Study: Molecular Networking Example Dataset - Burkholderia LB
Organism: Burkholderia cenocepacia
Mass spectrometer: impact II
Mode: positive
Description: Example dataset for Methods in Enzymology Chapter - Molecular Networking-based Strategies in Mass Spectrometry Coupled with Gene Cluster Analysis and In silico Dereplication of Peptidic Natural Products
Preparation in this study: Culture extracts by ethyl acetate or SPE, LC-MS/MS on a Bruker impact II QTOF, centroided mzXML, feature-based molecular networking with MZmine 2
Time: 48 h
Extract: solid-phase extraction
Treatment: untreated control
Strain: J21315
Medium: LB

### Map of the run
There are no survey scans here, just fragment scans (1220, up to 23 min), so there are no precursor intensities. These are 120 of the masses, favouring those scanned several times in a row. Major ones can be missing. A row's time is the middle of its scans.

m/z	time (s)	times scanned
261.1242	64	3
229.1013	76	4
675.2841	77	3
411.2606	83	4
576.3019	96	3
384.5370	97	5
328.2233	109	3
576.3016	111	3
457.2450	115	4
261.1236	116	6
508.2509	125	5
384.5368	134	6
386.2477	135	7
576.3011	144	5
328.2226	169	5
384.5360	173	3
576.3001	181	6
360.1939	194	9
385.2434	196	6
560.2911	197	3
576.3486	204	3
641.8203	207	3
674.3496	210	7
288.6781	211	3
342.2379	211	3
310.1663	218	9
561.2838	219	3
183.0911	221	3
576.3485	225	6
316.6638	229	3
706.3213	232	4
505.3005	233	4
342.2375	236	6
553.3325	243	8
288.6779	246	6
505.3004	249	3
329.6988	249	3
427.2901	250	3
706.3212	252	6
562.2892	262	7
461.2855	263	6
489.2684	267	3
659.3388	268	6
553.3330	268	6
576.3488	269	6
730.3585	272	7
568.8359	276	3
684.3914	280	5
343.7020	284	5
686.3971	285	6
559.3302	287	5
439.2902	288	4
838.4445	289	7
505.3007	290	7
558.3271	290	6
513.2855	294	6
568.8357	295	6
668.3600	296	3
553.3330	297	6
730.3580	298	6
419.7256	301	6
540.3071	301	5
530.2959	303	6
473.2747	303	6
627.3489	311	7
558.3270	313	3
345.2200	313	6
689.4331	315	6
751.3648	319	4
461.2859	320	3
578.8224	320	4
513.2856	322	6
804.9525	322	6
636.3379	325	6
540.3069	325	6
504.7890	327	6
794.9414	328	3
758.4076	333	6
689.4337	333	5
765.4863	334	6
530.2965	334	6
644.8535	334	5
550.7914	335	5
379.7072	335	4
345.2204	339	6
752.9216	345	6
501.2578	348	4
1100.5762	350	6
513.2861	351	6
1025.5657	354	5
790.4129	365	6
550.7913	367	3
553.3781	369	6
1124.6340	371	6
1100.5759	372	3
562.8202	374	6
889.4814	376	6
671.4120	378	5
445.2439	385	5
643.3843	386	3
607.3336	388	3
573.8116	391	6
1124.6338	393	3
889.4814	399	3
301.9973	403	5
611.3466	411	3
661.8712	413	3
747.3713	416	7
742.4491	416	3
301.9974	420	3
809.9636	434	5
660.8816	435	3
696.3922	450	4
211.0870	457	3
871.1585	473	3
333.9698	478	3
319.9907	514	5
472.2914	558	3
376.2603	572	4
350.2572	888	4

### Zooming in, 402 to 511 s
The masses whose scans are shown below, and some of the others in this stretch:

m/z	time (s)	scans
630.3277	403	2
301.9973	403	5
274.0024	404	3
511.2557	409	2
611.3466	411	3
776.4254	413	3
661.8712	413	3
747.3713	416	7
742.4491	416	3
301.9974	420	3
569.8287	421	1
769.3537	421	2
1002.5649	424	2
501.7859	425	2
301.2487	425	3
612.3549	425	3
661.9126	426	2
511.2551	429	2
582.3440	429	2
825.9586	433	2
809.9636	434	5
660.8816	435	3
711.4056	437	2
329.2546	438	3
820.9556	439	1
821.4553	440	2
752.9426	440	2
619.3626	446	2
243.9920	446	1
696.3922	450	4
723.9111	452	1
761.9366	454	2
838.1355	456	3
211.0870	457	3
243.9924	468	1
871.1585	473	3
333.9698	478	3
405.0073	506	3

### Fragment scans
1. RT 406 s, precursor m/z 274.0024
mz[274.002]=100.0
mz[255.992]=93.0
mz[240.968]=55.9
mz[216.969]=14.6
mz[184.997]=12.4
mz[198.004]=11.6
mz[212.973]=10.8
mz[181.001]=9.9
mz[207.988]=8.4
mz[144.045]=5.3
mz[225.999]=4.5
[M+H]+ of C10H11NO2S3, probably 7-hydroxy-5,8-bis(methylsulanyl)-4H-1,4-benzothiazin-3-one, CSc1cc(O)c(SC)c2c1NC(=O)CS2. Confidence 0.86. Likely class: Benzothiazines.
Peak formulas, by exact mass:
- 274.002 = C10H12NO2S3+ (precursor)
- 255.992 = C10H10NOS3+
- 225.999 = C9H8NO2S2+
- 207.988 = C9H6NOS2+
- 198.004 = C8H8NOS2+
- 144.045 = C9H6NO+
Possible structures for C10H11NO2S3 [M+H]+ (probability):
- 7-hydroxy-5,8-bis(methylsulanyl)-4H-1,4-benzothiazin-3-one, CSc1cc(O)c(SC)c2c1NC(=O)CS2: 0.86
- not listed: 0.14

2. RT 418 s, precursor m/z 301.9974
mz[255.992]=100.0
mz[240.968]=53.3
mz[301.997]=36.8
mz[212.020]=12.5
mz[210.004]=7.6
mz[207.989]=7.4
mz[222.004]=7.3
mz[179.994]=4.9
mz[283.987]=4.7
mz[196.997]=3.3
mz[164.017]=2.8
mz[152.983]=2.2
Likely metal adduct ion. Confidence 0.57.

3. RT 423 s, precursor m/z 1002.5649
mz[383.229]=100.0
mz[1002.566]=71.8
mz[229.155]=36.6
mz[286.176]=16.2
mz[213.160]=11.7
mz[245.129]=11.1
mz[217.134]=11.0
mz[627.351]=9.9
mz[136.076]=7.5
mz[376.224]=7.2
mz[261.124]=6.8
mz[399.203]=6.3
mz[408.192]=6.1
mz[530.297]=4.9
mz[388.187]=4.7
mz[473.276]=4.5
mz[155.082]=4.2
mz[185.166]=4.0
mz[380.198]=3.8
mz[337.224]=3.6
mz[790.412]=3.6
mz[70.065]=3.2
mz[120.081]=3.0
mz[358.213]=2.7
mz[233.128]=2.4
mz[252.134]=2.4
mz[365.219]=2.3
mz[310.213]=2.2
Ion formula probably C52H76N9O11+. Confidence 0.56.
Peak formulas, by exact mass:
- 1002.566 = C52H76N9O11+ (precursor)
- 229.155 = C11H21N2O3+
- 217.134 = C13H17N2O+
- 213.160 = C11H21N2O2+
- 155.082 = C7H11N2O2+
- 136.076 = C8H10NO+

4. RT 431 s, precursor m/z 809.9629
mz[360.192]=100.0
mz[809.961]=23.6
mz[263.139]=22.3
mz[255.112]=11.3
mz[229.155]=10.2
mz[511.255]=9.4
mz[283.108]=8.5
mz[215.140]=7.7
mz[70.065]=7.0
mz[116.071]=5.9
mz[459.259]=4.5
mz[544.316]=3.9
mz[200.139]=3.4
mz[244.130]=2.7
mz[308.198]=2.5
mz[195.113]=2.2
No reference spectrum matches. No confident formula. Small ions: 116.071 C5H10NO2+, 70.065 C4H8N+.

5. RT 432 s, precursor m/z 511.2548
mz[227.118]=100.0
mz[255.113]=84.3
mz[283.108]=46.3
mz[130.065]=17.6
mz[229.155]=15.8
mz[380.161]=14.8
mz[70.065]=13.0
Likely formula C27H34N4O6 ([M+H]+, ion C27H35N4O6+). Confidence 0.96.
Peak formulas, by exact mass:
- 283.108 = C16H15N2O3+
- 255.113 = C15H15N2O2+
- 229.155 = C11H21N2O3+
- 227.118 = C14H15N2O+
- 130.065 = C9H8N+
- 70.065 = C4H8N+

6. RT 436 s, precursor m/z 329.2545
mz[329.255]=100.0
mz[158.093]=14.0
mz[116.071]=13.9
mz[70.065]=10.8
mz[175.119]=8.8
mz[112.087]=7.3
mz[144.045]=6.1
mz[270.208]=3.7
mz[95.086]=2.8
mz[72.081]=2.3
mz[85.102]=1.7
Likely formula C16H32N4O3 ([M+H]+, ion C16H33N4O3+). Confidence 0.99. Likely class: Carboxylic acids and derivatives.
Peak formulas, by exact mass:
- 329.255 = C16H33N4O3+ (precursor)
- 270.208 = C15H28NO3+
- 175.119 = C6H15N4O2+
- 158.093 = C6H12N3O2+
- 144.045 = C9H6NO+
- 116.071 = C5H10NO2+
- 112.087 = C5H10N3+
- 95.086 = C7H11+
- 85.102 = C6H13+
- 72.081 = C4H10N+
- 70.065 = C4H8N+

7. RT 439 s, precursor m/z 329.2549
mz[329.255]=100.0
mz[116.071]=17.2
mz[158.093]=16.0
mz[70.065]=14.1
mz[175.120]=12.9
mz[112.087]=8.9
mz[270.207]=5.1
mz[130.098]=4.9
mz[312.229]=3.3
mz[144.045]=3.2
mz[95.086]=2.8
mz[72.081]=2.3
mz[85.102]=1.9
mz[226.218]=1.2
Level 3: C16H32N4O3 | [M+H]+ | C10:0 N-Acyl Arginine or isomer | CCCCCCCCCC(=O)NC(CCCN=C(N)N)C(=O)O.
Peak formulas, by exact mass:
- 329.255 = C16H33N4O3+ (precursor)
- 312.229 = C16H30N3O3+
- 270.207 = C15H28NO3+
- 226.218 = C14H28NO+
- 175.120 = C6H15N4O2+
- 158.093 = C6H12N3O2+
- 130.098 = C5H12N3O+
- 116.071 = C5H10NO2+
- 112.087 = C5H10N3+
- 95.086 = C7H11+
- 85.102 = C6H13+
- 72.081 = C4H10N+
- 70.065 = C4H8N+

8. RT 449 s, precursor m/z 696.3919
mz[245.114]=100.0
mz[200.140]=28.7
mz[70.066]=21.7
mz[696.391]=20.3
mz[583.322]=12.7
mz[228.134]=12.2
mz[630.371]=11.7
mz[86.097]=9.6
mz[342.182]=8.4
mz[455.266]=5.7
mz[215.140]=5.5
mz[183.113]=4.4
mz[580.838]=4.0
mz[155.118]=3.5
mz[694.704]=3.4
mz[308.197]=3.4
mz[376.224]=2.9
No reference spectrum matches. No confident formula. Small ions: 86.097 C5H12N+, 70.066 C4H8N+. Possible markers: 70.066 (proline immonium).

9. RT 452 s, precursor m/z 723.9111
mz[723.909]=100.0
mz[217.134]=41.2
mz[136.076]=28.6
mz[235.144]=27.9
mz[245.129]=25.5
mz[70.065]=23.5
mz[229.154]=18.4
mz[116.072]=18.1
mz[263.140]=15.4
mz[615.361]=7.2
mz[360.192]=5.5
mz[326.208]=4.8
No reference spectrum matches. No confident formula. Small ions: 116.072 C5H10NO2+, 70.065 C4H8N+. Possible markers: 70.065 (proline immonium).

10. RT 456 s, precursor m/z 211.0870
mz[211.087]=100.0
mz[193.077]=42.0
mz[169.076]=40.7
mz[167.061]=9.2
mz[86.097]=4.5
Tentatively 1-acetyl beta carboline, CC(=O)c1nccc2c1[nH]c1ccccc12 (C13H10N2O, [M+H]+). Confidence 0.57.
Peak formulas, by exact mass:
- 211.087 = C13H11N2O+ (precursor)
- 193.077 = C13H9N2+
- 169.076 = C11H9N2+
- 167.061 = C11H7N2+
Possible structures for C13H10N2O [M+H]+ (probability):
- 1-acetyl beta carboline, CC(=O)c1nccc2c1[nH]c1ccccc12: 0.57
- 1-(9H-pyrido[3,4-b]indol-3-yl)ethanone, CC(=O)c1cc2c(cn1)[nH]c1ccccc12: 0.04
- not listed: 0.39

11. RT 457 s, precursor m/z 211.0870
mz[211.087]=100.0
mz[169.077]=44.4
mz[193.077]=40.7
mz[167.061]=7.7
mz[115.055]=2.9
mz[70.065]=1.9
Tentatively 1-acetyl beta carboline, CC(=O)c1nccc2c1[nH]c1ccccc12 (C13H10N2O, [M+H]+). Confidence 0.57.
Peak formulas, by exact mass:
- 211.087 = C13H11N2O+ (precursor)
- 193.077 = C13H9N2+
- 169.077 = C11H9N2+
- 167.061 = C11H7N2+
- 115.055 = C9H7+
Possible structures for C13H10N2O [M+H]+ (probability):
- 1-acetyl beta carboline, CC(=O)c1nccc2c1[nH]c1ccccc12: 0.57
- 1-(9H-pyrido[3,4-b]indol-3-yl)ethanone, CC(=O)c1cc2c(cn1)[nH]c1ccccc12: 0.04
- not listed: 0.39

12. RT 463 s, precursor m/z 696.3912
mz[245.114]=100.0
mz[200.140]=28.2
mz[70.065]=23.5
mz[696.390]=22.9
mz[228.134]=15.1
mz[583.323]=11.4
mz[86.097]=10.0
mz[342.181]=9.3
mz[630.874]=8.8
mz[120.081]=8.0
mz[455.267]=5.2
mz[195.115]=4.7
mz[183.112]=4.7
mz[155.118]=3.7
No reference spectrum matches. No confident formula. Small ions: 86.097 C5H12N+, 70.065 C4H8N+. Possible markers: 70.065 (proline immonium).

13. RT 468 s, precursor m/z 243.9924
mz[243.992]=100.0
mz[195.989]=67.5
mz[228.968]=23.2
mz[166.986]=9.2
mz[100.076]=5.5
Ion formula probably C9H10NOS3+. Confidence 0.69.
Peak formulas, by exact mass:
- 243.992 = C9H10NOS3+ (precursor)
- 195.989 = C8H6NOS2+

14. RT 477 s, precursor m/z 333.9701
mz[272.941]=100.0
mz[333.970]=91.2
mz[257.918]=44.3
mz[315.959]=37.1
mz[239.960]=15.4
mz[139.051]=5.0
Likely inorganic or metal-containing ion. Confidence 0.80.

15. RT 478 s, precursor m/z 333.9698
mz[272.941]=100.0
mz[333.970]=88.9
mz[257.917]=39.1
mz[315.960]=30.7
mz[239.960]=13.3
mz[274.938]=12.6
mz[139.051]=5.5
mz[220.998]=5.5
Likely inorganic or metal-containing ion. Confidence 0.80.

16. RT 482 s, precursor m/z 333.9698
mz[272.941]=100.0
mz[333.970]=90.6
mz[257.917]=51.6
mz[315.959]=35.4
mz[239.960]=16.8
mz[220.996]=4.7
Likely inorganic or metal-containing ion. Confidence 0.80.

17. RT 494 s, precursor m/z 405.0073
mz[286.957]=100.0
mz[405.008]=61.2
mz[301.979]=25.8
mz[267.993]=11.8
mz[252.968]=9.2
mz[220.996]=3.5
Likely inorganic or metal-containing ion. Confidence 0.80.

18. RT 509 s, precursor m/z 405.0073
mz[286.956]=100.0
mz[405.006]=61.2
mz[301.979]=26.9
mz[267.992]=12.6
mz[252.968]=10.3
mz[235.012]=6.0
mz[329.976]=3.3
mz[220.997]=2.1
Likely inorganic or metal-containing ion. Confidence 0.80.

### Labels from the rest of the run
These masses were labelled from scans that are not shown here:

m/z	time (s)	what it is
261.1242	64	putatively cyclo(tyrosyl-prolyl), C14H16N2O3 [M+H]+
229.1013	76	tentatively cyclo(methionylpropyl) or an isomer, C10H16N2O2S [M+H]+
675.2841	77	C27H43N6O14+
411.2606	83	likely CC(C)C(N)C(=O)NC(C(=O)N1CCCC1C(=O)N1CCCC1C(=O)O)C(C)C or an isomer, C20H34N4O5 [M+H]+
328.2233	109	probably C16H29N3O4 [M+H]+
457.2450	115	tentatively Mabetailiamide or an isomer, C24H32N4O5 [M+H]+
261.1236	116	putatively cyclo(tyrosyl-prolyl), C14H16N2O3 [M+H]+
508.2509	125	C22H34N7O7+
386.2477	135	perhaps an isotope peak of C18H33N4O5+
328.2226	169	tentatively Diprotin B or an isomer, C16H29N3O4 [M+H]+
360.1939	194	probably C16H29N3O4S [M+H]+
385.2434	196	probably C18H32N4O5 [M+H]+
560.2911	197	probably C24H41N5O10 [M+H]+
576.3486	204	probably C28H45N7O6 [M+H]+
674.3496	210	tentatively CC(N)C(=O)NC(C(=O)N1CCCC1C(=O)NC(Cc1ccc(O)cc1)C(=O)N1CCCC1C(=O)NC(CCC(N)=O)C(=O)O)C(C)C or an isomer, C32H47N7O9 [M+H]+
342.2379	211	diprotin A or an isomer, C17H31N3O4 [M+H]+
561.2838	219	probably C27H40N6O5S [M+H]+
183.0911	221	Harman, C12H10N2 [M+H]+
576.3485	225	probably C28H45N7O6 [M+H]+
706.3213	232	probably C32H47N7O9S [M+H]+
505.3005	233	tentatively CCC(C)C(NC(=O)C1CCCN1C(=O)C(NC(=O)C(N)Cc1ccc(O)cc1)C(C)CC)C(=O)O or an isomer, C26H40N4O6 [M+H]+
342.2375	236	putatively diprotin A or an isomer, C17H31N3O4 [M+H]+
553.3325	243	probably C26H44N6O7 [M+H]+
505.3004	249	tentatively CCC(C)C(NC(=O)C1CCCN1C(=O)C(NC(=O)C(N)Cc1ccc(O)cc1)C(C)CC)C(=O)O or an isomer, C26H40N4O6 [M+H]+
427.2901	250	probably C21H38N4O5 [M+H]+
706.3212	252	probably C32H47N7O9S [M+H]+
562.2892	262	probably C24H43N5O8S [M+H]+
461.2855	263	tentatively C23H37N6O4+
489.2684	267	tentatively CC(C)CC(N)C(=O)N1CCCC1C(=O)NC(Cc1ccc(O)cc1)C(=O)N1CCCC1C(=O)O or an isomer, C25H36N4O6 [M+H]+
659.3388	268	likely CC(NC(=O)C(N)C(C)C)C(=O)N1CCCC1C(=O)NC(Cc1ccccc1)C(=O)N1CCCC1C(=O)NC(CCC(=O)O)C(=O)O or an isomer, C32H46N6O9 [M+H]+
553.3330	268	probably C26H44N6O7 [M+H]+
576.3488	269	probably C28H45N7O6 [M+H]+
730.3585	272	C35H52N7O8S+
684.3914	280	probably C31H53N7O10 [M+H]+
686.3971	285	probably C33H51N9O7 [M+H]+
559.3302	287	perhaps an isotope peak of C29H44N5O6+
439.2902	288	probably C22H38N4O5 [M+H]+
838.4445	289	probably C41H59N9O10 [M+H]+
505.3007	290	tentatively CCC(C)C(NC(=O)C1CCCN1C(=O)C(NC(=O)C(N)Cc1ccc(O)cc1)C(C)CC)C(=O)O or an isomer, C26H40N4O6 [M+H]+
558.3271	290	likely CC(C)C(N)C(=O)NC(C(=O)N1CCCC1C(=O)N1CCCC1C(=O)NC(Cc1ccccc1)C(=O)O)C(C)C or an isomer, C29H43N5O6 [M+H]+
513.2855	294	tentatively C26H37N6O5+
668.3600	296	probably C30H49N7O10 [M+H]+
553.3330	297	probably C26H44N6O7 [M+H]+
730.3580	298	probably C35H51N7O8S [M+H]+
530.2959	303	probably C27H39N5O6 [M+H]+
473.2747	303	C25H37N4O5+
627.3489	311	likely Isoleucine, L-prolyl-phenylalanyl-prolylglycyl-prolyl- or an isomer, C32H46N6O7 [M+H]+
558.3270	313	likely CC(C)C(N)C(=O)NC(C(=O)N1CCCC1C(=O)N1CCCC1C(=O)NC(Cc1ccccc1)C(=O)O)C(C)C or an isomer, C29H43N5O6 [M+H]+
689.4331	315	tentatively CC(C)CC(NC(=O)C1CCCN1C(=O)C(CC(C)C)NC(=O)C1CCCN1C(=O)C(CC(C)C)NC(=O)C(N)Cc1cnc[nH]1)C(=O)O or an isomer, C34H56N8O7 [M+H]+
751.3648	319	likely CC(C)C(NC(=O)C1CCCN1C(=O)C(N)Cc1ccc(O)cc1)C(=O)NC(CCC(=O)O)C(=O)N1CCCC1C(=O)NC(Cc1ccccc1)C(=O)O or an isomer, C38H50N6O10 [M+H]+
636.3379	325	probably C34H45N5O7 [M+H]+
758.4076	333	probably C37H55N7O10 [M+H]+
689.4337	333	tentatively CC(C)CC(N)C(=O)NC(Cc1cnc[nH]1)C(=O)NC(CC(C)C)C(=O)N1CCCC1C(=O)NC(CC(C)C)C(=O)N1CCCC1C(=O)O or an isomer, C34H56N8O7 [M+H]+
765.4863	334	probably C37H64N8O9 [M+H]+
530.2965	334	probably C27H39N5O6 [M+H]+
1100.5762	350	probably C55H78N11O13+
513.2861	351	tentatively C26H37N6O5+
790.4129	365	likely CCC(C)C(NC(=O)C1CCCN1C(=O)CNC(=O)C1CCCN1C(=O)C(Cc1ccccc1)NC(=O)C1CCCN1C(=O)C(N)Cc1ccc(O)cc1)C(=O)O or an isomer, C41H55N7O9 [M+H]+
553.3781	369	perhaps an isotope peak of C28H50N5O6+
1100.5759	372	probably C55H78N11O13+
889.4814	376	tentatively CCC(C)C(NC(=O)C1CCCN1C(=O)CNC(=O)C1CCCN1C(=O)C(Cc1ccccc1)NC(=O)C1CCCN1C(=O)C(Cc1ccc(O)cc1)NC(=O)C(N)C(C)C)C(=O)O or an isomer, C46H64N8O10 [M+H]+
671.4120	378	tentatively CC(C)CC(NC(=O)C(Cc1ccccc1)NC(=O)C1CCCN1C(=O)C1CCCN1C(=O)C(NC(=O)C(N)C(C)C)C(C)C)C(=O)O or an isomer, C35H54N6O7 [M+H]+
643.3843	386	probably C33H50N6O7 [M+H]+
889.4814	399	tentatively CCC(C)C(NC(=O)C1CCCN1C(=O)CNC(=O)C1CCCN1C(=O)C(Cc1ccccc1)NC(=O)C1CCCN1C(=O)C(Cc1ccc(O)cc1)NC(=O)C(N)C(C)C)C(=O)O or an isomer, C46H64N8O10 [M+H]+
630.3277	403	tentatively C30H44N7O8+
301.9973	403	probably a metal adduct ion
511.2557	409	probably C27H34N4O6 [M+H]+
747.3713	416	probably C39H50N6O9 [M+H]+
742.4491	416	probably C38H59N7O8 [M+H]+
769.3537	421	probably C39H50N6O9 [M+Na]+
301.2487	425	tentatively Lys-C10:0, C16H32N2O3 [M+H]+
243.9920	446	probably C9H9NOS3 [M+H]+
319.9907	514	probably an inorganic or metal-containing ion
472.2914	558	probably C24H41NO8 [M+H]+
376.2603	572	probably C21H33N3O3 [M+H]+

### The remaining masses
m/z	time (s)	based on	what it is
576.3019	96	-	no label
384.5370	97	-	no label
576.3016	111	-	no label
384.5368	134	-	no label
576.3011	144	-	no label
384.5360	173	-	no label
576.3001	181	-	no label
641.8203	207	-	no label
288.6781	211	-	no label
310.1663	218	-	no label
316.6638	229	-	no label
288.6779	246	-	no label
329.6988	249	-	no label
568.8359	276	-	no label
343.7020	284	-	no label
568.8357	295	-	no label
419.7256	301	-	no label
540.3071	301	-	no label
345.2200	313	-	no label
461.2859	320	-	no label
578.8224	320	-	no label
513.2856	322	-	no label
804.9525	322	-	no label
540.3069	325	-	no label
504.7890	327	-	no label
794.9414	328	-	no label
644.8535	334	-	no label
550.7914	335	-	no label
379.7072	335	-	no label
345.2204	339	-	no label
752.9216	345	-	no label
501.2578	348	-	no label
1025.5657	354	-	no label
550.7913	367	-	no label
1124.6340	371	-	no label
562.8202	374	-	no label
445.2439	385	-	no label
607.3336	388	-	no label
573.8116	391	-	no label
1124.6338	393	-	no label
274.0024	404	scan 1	likely 7-hydroxy-5,8-bis(methylsulanyl)-4H-1,4-benzothiazin-3-one, C10H11NO2S3 [M+H]+
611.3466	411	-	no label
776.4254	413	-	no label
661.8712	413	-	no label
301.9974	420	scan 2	probably a metal adduct ion
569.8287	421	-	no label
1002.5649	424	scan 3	tentatively C52H76N9O11+
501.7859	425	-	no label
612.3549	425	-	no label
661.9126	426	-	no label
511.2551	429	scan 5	probably C27H34N4O6 [M+H]+
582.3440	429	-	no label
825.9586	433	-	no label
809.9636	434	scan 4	no label
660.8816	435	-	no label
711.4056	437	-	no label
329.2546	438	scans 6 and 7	tentatively C10:0 N-Acyl Arginine or an isomer, C16H32N4O3 [M+H]+
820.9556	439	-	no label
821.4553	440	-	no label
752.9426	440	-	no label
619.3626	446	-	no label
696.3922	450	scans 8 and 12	no label
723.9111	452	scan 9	no label
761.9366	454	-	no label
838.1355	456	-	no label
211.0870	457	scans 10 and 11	tentatively 1-acetyl beta carboline, C13H10N2O [M+H]+
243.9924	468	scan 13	tentatively C9H10NOS3+
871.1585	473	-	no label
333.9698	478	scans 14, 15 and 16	probably an inorganic or metal-containing ion
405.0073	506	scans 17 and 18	probably an inorganic or metal-containing ion
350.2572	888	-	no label